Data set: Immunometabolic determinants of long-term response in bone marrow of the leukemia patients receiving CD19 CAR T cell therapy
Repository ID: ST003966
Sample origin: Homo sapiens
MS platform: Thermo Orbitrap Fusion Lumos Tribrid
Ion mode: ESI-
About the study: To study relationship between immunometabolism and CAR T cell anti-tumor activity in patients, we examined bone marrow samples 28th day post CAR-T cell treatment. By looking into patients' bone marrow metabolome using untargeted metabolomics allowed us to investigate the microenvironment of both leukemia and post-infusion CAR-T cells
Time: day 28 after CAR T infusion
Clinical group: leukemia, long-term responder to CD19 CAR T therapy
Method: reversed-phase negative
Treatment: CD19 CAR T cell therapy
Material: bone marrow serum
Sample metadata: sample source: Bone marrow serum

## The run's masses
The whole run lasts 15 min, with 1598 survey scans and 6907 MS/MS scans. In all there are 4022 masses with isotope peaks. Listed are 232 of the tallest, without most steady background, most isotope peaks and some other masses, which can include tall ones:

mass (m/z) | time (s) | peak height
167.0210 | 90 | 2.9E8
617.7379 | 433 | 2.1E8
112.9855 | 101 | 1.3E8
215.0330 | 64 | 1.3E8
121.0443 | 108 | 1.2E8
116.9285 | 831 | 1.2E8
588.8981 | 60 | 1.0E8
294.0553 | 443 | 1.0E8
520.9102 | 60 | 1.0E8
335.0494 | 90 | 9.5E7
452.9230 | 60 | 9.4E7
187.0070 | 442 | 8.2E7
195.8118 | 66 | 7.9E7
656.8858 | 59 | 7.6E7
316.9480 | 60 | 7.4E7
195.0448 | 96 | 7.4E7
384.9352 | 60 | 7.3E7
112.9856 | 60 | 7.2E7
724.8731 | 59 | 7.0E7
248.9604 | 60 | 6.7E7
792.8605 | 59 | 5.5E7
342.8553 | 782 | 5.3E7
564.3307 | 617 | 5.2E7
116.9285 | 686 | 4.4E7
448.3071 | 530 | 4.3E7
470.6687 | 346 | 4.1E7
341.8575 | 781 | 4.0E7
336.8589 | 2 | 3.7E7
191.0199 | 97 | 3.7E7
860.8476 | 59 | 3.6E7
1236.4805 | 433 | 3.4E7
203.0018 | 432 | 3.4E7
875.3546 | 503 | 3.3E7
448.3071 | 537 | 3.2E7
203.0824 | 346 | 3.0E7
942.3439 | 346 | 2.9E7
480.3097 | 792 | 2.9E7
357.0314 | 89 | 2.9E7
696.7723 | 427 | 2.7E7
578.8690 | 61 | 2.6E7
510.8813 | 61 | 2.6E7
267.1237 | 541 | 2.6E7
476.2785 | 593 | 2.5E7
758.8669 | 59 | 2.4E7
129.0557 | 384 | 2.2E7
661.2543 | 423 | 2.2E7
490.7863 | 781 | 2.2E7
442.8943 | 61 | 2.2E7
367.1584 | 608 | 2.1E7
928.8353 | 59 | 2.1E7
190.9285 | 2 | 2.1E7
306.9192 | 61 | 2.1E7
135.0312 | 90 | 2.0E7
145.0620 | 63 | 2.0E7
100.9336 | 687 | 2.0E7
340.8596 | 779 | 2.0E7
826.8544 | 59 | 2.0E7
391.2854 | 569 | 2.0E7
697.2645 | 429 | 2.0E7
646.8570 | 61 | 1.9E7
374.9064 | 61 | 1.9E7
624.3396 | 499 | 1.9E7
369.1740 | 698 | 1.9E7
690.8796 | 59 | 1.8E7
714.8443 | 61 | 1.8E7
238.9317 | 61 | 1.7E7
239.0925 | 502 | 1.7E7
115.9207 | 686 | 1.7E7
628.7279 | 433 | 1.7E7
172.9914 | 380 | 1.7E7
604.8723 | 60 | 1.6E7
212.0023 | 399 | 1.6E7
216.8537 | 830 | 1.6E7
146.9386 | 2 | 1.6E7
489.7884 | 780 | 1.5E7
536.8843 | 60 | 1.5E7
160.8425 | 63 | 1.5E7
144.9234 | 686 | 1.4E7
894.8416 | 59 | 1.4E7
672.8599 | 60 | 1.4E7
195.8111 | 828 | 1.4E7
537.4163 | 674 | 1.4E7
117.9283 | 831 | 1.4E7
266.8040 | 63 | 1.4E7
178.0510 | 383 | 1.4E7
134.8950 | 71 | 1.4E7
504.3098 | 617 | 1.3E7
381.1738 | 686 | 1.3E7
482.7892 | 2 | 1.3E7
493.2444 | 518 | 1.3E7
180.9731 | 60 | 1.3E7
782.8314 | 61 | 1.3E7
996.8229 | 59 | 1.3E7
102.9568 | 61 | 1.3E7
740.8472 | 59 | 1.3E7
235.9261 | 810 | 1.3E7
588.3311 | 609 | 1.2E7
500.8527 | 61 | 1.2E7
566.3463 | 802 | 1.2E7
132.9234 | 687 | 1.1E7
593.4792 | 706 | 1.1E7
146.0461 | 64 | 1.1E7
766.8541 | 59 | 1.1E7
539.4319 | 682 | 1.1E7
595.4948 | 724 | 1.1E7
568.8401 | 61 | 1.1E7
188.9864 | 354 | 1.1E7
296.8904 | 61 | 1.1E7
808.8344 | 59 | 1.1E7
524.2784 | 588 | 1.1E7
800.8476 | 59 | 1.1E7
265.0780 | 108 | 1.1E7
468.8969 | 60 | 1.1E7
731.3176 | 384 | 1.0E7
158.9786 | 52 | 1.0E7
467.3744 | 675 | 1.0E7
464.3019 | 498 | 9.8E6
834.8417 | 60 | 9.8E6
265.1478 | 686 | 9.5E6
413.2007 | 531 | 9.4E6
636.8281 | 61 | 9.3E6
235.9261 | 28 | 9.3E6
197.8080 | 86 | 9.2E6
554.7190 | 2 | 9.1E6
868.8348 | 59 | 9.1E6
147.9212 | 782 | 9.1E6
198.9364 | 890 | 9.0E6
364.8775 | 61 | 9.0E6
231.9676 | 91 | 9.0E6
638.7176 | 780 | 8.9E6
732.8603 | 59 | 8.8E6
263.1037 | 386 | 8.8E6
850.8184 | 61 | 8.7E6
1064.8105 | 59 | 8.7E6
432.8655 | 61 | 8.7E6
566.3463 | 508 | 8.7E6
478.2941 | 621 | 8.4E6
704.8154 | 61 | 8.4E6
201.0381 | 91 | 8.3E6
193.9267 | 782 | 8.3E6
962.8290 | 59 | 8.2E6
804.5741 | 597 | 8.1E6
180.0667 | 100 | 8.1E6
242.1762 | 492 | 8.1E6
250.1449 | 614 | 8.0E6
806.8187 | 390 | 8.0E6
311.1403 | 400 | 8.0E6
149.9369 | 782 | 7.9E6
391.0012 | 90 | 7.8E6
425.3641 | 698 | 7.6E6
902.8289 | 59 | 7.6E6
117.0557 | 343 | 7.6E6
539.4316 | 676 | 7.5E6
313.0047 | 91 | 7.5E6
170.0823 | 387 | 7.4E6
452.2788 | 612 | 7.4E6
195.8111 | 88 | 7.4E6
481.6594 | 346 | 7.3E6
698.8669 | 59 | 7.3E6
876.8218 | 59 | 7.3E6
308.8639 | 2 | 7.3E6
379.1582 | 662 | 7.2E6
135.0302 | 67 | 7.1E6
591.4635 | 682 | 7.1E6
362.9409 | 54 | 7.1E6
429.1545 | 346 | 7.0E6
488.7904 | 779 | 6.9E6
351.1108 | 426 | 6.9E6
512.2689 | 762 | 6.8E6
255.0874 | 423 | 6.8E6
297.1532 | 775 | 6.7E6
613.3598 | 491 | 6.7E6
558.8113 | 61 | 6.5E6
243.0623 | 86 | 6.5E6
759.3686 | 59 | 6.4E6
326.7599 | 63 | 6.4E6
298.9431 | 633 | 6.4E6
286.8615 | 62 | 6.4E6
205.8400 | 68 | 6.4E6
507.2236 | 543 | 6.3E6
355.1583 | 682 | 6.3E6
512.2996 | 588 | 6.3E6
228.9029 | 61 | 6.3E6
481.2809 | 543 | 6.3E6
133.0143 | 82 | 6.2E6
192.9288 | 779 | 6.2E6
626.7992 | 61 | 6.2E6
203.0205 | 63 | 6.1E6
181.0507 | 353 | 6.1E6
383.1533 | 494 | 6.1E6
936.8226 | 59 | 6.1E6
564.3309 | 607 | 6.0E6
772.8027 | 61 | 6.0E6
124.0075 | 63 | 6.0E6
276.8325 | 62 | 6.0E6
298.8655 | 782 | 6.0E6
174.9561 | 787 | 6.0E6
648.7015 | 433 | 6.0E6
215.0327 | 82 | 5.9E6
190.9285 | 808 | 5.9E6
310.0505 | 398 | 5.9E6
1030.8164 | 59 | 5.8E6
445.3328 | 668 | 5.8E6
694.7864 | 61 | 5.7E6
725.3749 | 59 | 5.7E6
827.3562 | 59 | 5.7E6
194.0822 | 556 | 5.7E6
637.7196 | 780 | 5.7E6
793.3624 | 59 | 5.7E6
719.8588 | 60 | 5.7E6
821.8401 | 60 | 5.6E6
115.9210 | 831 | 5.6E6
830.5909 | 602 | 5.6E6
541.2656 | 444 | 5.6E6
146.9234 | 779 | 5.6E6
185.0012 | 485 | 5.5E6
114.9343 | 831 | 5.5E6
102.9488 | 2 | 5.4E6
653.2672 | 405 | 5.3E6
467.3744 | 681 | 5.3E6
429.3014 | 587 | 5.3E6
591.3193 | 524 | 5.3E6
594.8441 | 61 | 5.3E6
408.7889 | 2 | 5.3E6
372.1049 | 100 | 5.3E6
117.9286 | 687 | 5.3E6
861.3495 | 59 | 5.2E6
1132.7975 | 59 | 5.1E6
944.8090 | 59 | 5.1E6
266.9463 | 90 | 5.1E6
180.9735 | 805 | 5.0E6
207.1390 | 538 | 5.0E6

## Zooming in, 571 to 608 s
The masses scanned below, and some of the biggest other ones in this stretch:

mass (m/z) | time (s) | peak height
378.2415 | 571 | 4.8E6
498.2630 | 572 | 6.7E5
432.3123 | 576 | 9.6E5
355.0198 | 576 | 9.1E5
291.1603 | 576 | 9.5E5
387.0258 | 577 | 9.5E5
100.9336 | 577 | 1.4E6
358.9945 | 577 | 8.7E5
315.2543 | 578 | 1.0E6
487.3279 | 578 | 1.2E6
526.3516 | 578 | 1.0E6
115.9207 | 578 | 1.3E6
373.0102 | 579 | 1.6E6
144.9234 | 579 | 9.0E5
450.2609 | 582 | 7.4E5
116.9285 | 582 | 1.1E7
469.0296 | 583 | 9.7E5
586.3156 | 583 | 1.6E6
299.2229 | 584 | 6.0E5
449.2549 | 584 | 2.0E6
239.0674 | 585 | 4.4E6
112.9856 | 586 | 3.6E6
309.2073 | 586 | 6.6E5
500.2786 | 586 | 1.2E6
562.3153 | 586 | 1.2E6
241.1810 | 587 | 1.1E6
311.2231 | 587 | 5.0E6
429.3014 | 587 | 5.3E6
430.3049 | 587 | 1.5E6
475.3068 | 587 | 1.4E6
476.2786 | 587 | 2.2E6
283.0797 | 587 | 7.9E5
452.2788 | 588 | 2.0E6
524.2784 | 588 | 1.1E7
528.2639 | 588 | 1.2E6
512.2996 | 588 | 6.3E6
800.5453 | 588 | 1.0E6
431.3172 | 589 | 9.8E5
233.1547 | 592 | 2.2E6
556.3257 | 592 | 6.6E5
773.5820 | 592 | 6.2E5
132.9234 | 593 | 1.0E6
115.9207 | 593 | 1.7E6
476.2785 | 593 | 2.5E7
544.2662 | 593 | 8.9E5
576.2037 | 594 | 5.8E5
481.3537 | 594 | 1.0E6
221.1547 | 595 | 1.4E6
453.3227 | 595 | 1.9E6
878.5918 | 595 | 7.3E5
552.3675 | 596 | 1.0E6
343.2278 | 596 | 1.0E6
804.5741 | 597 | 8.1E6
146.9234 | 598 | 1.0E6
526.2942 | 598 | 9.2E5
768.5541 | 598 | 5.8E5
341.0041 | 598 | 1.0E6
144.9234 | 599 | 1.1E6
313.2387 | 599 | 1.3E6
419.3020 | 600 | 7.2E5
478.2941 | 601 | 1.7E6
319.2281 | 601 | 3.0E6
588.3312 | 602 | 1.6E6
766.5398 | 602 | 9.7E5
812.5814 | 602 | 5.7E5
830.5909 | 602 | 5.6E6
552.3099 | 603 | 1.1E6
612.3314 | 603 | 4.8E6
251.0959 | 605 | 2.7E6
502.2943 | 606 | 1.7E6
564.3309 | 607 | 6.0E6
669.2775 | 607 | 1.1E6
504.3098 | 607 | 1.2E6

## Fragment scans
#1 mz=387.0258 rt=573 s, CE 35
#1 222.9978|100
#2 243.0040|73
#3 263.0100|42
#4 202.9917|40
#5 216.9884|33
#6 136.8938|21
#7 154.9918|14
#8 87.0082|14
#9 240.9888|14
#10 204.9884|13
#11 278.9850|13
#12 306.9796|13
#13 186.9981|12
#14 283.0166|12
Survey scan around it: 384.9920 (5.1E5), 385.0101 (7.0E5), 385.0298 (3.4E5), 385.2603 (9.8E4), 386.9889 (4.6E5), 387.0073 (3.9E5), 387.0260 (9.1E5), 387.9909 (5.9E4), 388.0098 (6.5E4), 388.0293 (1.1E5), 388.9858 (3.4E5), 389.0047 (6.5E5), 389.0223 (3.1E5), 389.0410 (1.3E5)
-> No formula scored well. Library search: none.

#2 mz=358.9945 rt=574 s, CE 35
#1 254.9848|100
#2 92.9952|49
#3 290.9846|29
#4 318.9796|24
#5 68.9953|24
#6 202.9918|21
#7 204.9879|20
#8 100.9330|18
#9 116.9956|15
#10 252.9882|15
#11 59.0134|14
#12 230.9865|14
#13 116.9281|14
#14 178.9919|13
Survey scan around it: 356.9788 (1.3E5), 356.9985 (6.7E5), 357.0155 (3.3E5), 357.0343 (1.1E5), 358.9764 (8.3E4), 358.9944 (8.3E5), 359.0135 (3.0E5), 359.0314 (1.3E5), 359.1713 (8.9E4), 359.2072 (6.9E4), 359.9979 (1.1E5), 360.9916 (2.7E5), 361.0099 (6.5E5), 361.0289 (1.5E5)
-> Reads as metal adduct ion. A better scan would help confirm this.

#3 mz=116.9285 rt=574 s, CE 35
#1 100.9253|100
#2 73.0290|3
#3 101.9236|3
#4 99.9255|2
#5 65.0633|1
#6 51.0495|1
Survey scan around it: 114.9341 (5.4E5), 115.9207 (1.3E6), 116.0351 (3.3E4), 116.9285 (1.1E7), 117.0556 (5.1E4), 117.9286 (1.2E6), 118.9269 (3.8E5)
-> Reads as inorganic or metal-containing ion.

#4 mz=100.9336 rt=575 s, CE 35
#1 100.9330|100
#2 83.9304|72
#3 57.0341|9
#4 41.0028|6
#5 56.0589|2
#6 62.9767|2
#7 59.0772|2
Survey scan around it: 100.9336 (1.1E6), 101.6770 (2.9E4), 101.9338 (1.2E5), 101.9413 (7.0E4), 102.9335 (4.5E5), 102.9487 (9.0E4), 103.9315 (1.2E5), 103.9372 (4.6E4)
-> No formula scored well. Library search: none.

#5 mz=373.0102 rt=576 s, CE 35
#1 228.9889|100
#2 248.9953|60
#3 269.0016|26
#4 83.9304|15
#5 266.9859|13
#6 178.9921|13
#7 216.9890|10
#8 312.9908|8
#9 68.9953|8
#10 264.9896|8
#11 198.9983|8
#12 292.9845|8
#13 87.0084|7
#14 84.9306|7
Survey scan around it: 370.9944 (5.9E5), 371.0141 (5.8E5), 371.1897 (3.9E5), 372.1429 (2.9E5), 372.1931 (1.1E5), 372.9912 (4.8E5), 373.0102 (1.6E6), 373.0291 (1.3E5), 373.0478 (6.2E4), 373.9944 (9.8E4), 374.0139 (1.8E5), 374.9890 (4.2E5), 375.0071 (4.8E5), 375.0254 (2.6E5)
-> Candidate ion formulas, none certain: C16H9ClF3O5-, score 0.19. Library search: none.

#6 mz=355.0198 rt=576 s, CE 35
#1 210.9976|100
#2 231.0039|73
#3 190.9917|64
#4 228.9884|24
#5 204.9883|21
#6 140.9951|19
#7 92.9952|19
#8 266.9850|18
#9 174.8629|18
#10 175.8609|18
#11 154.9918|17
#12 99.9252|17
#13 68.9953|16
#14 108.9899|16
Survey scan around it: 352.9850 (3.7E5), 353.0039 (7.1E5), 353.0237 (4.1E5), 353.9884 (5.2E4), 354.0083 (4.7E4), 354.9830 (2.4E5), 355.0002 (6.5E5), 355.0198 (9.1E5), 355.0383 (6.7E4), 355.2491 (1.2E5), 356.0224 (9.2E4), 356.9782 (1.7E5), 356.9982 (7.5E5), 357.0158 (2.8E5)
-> No formula scored well. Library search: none. The spectrum may be mixed.

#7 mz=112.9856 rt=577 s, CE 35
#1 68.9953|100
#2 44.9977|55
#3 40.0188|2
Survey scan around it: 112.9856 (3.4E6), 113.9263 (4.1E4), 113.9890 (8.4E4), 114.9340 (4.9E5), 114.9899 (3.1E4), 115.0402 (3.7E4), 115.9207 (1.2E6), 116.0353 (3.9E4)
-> Likely Trifluoroacetic acid, O=C(O)C(F)(F)F (C2HF3O2, [M-H]-). Likely class: Carboxylic acids and derivatives.
Chance of each structure for C2HF3O2 [M-H]-:
- Trifluoroacetic acid, O=C(O)C(F)(F)F: 0.81
- other: 0.19
Peaks:
- 68.9953 CF3- (CO2 lost)

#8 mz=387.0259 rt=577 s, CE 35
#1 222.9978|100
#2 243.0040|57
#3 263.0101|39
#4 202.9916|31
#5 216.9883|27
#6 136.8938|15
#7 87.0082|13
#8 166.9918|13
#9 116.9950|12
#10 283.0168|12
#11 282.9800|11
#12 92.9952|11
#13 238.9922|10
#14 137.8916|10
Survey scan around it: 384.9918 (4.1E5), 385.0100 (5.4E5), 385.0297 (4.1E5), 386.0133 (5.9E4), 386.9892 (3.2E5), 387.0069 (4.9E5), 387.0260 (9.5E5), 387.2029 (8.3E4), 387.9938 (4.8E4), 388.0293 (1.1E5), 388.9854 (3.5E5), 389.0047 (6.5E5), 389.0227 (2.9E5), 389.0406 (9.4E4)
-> No formula scored well. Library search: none.

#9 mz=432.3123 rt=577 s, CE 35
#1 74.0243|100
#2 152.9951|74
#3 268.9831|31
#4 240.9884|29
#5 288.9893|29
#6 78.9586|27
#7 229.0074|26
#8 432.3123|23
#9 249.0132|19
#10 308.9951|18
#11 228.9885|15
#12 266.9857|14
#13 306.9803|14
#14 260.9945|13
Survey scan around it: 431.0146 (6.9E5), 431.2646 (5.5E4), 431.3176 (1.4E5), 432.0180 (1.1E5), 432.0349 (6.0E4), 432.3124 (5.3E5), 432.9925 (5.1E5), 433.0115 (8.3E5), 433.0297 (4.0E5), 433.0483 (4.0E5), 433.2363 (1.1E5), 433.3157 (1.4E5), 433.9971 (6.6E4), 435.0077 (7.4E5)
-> Tentatively Glycolithocholic acid, CC(CCC(=O)NCC(=O)O)C1CCC2C3CCC4CC(O)CCC4(C)C3CCC12C or a related isomer (C26H43NO4, [M-H]-). Much of the strong signal is not assigned to this ion. The spectrum may be mixed.

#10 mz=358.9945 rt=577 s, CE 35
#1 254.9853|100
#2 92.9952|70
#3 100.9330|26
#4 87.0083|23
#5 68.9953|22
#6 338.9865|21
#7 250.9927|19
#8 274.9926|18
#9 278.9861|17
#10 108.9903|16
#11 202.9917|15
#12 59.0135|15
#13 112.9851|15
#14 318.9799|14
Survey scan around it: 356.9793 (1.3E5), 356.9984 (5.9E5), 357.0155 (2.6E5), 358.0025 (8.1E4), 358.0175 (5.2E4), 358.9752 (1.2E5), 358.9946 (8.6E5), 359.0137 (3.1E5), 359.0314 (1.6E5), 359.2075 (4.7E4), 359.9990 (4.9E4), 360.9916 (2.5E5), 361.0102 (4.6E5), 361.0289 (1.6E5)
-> Reads as metal adduct ion. A better scan would help confirm this.

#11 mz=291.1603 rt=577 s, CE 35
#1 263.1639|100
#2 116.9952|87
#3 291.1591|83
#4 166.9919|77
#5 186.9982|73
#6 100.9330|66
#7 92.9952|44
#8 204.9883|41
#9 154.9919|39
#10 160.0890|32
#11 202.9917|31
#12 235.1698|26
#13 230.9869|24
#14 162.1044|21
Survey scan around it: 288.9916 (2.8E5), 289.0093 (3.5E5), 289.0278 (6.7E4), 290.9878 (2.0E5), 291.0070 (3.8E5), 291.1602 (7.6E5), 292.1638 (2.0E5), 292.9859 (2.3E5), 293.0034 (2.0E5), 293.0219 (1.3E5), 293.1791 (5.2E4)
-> Tentative composition C17H23O4-. Much of the strong signal is not assigned to this ion.

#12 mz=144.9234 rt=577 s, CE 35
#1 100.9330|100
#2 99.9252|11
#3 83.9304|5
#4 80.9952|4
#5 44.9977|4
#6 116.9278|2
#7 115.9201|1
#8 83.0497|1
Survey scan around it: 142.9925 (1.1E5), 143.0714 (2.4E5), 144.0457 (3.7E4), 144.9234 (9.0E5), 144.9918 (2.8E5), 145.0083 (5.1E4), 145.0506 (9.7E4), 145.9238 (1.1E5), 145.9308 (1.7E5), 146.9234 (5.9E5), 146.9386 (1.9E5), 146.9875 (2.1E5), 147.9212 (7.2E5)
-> Reads as inorganic or metal-containing ion.

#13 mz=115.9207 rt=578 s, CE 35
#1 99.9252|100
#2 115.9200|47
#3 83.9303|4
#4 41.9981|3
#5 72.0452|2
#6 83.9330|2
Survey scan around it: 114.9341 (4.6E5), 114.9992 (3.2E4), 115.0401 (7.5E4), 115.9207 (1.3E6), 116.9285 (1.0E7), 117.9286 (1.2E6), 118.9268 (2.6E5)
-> Reads as inorganic or metal-containing ion. A better scan would help confirm this.

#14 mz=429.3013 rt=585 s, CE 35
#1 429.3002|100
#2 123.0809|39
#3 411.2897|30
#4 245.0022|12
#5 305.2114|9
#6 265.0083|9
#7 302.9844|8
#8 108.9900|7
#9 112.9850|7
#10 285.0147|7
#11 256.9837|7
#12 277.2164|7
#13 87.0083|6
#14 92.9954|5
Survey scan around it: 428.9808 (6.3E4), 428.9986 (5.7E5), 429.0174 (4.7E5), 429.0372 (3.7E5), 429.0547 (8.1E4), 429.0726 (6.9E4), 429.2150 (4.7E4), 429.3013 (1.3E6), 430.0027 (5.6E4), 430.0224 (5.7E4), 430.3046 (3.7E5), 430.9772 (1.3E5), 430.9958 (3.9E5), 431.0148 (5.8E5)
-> [M-H]- of C27H42O4; probably CC(CCCC(C)C1CCC2C3C(O)CC4=CC(=O)CCC4(C)C3CCC12C)C(=O)O or a near isomer. The spectrum may be mixed.

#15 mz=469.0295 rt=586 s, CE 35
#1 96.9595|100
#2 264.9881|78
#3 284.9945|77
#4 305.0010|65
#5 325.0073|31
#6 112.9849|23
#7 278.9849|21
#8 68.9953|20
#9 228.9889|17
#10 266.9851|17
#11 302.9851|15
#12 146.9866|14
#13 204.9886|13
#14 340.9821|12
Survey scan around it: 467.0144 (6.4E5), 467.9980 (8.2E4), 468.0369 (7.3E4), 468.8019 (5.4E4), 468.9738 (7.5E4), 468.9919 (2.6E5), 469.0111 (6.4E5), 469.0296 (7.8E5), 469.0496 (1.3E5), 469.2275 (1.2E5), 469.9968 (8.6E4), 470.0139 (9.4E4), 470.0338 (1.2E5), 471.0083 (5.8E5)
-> Reads as metal adduct ion. The spectrum may be mixed.

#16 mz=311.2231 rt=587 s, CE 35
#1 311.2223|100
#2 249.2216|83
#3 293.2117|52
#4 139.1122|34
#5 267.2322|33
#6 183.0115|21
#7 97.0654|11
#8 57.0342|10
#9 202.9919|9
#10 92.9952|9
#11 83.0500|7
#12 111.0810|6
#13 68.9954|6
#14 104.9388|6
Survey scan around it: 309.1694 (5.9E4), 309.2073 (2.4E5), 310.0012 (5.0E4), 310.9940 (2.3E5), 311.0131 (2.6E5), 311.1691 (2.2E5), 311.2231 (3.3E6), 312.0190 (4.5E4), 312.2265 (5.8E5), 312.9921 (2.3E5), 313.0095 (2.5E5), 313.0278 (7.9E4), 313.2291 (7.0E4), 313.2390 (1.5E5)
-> A weak lead: FA 18:2;O2, C18H32O4, [M-H]-.
Peaks:
- 57.0342 C3H5O-
- 83.0500 C5H7O-
- 97.0654 C6H9O-
- 111.0810 C7H11O-
- 139.1122 C9H15O- (C9H16O3 lost)
- 249.2216 C17H29O- (CH2O3 lost)
- 267.2322 C17H31O2- (CO2 lost)
- 311.2223 C18H31O4- precursor

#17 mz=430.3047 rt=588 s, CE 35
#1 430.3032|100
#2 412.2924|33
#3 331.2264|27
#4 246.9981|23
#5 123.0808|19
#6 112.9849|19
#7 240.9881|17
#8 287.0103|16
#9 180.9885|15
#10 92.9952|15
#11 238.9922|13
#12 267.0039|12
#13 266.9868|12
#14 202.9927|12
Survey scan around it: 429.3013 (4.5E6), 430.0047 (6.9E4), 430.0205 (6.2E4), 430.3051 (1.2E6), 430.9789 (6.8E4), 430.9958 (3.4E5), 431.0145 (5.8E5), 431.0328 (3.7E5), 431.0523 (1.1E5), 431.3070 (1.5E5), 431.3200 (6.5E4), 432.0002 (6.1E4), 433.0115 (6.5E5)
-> Ion formula C27H41O4-; adduct and structure open. The selected precursor is its M+1 isotope peak. The spectrum may be mixed.

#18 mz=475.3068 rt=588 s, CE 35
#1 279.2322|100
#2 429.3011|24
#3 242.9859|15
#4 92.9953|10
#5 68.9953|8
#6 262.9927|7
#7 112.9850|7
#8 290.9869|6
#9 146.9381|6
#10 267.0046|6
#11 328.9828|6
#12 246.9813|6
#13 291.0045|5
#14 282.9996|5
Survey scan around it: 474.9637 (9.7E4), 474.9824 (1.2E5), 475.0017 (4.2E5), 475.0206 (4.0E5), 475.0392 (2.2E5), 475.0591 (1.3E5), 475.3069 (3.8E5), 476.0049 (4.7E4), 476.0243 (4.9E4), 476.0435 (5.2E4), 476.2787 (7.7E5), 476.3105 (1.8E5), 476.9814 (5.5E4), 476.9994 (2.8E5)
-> Elutes with scan 14, and together they fit one molecule, C27H42O4, as [M-H]- there and [M+HCOO]- here. That would make the ion C28H43O6-.
Peaks:
- 279.2322 C18H31O2- (C10H12O4 lost)

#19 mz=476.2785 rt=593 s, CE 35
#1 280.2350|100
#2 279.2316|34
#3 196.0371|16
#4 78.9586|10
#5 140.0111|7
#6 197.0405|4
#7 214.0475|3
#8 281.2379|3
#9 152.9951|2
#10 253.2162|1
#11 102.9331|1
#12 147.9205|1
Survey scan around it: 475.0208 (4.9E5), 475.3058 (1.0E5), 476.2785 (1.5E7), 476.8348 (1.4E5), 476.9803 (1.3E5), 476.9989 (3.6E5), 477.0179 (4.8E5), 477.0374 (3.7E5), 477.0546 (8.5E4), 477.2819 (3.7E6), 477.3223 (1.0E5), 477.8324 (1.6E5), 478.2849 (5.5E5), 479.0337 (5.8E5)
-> [M-H]- of LPE 18:2, C23H44NO7P (rule-based lipid annotation). Double-bond position and branching are not determined.
Peaks:
- 78.9586 O3P-
- 140.0111 C2H7NO4P-
- 196.0371 C5H11NO5P-
- 279.2316 C18H31O2- (C5H12NO5P lost)

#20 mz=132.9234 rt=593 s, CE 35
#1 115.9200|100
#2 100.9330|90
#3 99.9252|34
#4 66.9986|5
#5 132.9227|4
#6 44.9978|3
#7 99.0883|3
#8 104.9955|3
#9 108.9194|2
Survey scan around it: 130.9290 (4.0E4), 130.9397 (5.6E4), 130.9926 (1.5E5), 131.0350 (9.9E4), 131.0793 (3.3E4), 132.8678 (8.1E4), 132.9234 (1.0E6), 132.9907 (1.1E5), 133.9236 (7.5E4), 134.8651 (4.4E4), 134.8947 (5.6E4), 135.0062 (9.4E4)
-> Reads as inorganic or metal-containing ion.

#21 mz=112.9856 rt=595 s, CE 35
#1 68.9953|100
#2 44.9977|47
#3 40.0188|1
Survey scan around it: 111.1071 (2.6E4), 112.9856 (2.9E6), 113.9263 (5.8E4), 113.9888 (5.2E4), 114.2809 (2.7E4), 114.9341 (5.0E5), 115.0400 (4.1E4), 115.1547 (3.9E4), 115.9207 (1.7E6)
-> Ion formula C2F3O2-; adduct and structure open. May be an in-source fragment.
Peaks:
- 68.9953 CF3- (CO2 lost)

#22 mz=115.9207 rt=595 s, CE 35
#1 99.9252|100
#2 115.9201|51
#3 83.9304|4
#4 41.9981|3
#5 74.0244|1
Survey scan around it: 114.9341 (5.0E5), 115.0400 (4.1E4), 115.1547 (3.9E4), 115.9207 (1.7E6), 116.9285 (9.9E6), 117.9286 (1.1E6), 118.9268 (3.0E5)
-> Reads as inorganic or metal-containing ion. A better scan would help confirm this.

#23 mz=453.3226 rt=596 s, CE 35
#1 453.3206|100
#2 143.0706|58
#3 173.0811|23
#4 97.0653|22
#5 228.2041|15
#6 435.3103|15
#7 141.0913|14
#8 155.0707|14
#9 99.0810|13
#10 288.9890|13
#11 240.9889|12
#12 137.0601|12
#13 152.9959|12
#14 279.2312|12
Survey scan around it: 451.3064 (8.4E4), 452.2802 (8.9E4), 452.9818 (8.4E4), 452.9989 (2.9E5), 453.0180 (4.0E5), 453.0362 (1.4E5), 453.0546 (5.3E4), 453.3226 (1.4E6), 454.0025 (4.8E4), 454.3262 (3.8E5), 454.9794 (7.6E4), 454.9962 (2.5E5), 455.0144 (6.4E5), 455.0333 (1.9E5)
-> Ion C26H45O6-, likely [M-H]- of C26H46O6; structure open.
Peaks:
- 97.0653 C6H9O-
- 99.0810 C6H11O-
- 137.0601 C8H9O2-
- 141.0913 C8H13O2-
- 143.0706 C7H11O3-
- 155.0707 C8H11O3-
- 173.0811 C8H13O4-
- 279.2312 C18H31O2- (C8H14O4 lost)
- 435.3103 C26H43O5- (H2O lost)
- 453.3206 C26H45O6- precursor

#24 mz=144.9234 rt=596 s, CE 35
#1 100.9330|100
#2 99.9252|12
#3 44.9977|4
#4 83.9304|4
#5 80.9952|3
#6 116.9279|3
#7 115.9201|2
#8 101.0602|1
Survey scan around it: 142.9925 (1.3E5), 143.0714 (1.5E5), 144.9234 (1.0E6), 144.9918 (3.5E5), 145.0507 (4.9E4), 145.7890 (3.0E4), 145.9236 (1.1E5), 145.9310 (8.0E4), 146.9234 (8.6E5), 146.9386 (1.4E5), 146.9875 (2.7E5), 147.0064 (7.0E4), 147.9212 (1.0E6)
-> Reads as inorganic or metal-containing ion.

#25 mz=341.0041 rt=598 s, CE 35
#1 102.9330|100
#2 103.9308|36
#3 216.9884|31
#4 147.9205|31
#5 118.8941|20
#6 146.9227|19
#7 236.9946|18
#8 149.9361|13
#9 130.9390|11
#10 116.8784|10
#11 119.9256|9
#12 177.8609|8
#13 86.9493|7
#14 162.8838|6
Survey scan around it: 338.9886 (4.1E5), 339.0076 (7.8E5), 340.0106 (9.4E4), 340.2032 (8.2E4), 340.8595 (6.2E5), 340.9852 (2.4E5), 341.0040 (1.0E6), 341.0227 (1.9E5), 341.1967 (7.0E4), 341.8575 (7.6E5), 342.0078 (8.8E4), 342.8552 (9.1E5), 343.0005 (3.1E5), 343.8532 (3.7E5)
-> Probably not a sample metabolite as such: nickel adduct ion, NiC10H11N4O6-. The spectrum may be mixed.

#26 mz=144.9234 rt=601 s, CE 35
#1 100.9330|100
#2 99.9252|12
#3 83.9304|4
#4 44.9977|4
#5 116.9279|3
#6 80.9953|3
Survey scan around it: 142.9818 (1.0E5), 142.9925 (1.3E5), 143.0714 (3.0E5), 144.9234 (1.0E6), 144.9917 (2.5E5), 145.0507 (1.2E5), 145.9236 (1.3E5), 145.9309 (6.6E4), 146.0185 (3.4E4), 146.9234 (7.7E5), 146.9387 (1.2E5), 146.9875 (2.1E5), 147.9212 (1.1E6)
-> Reads as inorganic or metal-containing ion.

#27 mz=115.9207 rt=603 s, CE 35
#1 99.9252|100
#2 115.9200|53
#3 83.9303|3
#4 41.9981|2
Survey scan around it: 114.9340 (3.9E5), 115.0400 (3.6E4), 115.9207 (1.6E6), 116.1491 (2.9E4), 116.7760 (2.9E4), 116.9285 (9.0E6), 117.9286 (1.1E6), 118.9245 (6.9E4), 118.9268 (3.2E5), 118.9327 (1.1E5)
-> Reads as inorganic or metal-containing ion. A better scan would help confirm this.

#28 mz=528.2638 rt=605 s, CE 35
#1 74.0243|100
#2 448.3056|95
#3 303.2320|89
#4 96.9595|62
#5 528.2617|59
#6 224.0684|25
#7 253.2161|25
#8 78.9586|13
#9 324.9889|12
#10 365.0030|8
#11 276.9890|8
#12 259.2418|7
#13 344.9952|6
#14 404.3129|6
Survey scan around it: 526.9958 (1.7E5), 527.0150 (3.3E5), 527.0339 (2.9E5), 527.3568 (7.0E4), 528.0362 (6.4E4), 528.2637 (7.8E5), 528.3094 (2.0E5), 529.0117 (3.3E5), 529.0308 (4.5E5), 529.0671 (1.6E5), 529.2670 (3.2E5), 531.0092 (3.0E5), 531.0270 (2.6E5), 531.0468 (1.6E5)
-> Tentative composition C26H42NO8S-.
Peaks:
- 74.0243 C2H4NO2-
- 96.9595 HO4S-
- 224.0684 C11H12O5-•
- 253.2161 C16H29O2-
- 259.2418 C19H31-
- 303.2320 C20H31O2-
- 448.3056 C26H42NO5- (SO3 lost)
- 528.2617 C26H42NO8S- precursor

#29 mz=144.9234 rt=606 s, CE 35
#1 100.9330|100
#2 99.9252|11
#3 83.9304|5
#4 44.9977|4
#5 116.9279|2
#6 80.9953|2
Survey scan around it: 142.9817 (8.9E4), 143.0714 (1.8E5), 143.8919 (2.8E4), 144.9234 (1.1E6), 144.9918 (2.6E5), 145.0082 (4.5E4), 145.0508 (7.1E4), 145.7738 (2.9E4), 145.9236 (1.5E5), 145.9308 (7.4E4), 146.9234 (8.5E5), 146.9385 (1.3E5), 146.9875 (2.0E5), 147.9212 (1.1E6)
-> Reads as inorganic or metal-containing ion.

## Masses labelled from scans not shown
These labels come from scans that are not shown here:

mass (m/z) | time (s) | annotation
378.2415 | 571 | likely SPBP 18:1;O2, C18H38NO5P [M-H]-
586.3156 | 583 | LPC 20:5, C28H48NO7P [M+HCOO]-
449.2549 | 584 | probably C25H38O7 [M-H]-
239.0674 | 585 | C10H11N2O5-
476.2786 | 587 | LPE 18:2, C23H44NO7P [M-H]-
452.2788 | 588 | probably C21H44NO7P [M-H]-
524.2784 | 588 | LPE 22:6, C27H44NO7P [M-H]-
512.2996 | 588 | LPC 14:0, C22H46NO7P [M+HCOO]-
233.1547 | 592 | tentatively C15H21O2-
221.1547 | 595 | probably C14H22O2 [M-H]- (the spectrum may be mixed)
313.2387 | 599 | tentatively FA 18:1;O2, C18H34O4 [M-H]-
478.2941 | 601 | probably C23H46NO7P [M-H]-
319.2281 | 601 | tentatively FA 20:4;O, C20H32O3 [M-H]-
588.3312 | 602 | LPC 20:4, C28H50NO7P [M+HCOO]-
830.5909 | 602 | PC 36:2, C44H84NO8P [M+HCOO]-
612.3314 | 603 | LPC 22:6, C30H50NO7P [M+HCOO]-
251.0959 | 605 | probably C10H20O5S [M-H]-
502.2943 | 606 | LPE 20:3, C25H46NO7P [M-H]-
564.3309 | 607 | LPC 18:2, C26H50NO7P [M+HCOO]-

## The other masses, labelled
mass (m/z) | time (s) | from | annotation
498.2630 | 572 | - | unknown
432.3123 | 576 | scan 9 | tentatively Glycolithocholic acid or an isomer, C26H43NO4 [M-H]- (the spectrum may be mixed)
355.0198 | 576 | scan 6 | unknown
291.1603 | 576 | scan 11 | tentatively C17H23O4- (the spectrum may be mixed)
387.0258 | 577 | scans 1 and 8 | unknown
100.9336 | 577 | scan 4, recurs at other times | unknown (perhaps background, or a peak's tail)
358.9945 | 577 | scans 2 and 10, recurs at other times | probably a metal adduct ion (perhaps background, or a peak's tail)
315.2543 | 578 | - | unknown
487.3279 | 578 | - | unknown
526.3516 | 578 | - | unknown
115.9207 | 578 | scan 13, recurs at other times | probably an inorganic or metal-containing ion (perhaps background, or a peak's tail)
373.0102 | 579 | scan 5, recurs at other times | unknown (perhaps background, or a peak's tail)
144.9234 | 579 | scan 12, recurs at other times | probably an inorganic or metal-containing ion (perhaps background, or a peak's tail)
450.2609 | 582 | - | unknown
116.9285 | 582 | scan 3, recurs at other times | probably an inorganic or metal-containing ion (perhaps background, or a peak's tail)
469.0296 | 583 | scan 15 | probably a metal adduct ion
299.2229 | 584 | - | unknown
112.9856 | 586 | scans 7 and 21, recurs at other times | likely Trifluoroacetic acid, C2HF3O2 [M-H]-, usually a lab contaminant (perhaps background, or a peak's tail)
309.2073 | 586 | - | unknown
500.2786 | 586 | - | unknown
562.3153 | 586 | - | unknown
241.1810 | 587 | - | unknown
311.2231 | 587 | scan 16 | tentatively FA 18:2;O2, C18H32O4 [M-H]-
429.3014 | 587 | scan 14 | likely CC(CCCC(C)C1CCC2C3C(O)CC4=CC(=O)CCC4(C)C3CCC12C)C(=O)O or an isomer, C27H42O4 [M-H]- (the spectrum may be mixed)
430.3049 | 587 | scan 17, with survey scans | probably an isotope peak of 429.3014
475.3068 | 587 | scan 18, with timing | probably [M+HCOO]- of the molecule that gives 429.3014 (C27H42O4)
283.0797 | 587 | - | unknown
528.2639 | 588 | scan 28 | tentatively C26H42NO8S-
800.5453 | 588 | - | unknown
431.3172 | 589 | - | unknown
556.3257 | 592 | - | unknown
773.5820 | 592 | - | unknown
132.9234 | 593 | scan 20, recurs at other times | probably an inorganic or metal-containing ion (perhaps background, or a peak's tail)
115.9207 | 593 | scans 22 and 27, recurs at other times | probably an inorganic or metal-containing ion (perhaps background, or a peak's tail)
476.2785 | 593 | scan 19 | LPE 18:2, C23H44NO7P [M-H]-
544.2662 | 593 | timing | probably [M-H+HCOONa]- of the molecule that gives 476.2785 (LPE 18:2)
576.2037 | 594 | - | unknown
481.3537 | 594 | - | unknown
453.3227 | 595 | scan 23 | probably C26H46O6 [M-H]-
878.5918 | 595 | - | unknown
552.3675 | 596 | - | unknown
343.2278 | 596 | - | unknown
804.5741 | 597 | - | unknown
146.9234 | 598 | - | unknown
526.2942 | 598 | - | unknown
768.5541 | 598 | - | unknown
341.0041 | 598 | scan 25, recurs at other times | probably a nickel adduct ion (perhaps background, or a peak's tail)
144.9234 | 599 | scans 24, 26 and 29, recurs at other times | probably an inorganic or metal-containing ion (perhaps background, or a peak's tail)
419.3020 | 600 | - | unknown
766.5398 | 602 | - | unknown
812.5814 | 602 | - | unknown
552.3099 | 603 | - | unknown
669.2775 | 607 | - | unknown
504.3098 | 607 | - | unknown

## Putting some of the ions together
- At 587 s, 2 masses probably come from one molecule, likely CC(CCCC(C)C1CCC2C3C(O)CC4=CC(=O)CCC4(C)C3CCC12C)C(=O)O or an isomer (C27H42O4): 429.3014 [M-H]- and 475.3068 [M+HCOO]-.
- At 593 s, 2 masses probably come from one molecule, LPE 18:2 (C23H44NO7P): 476.2785 [M-H]- and 544.2662 [M-H+HCOONa]-.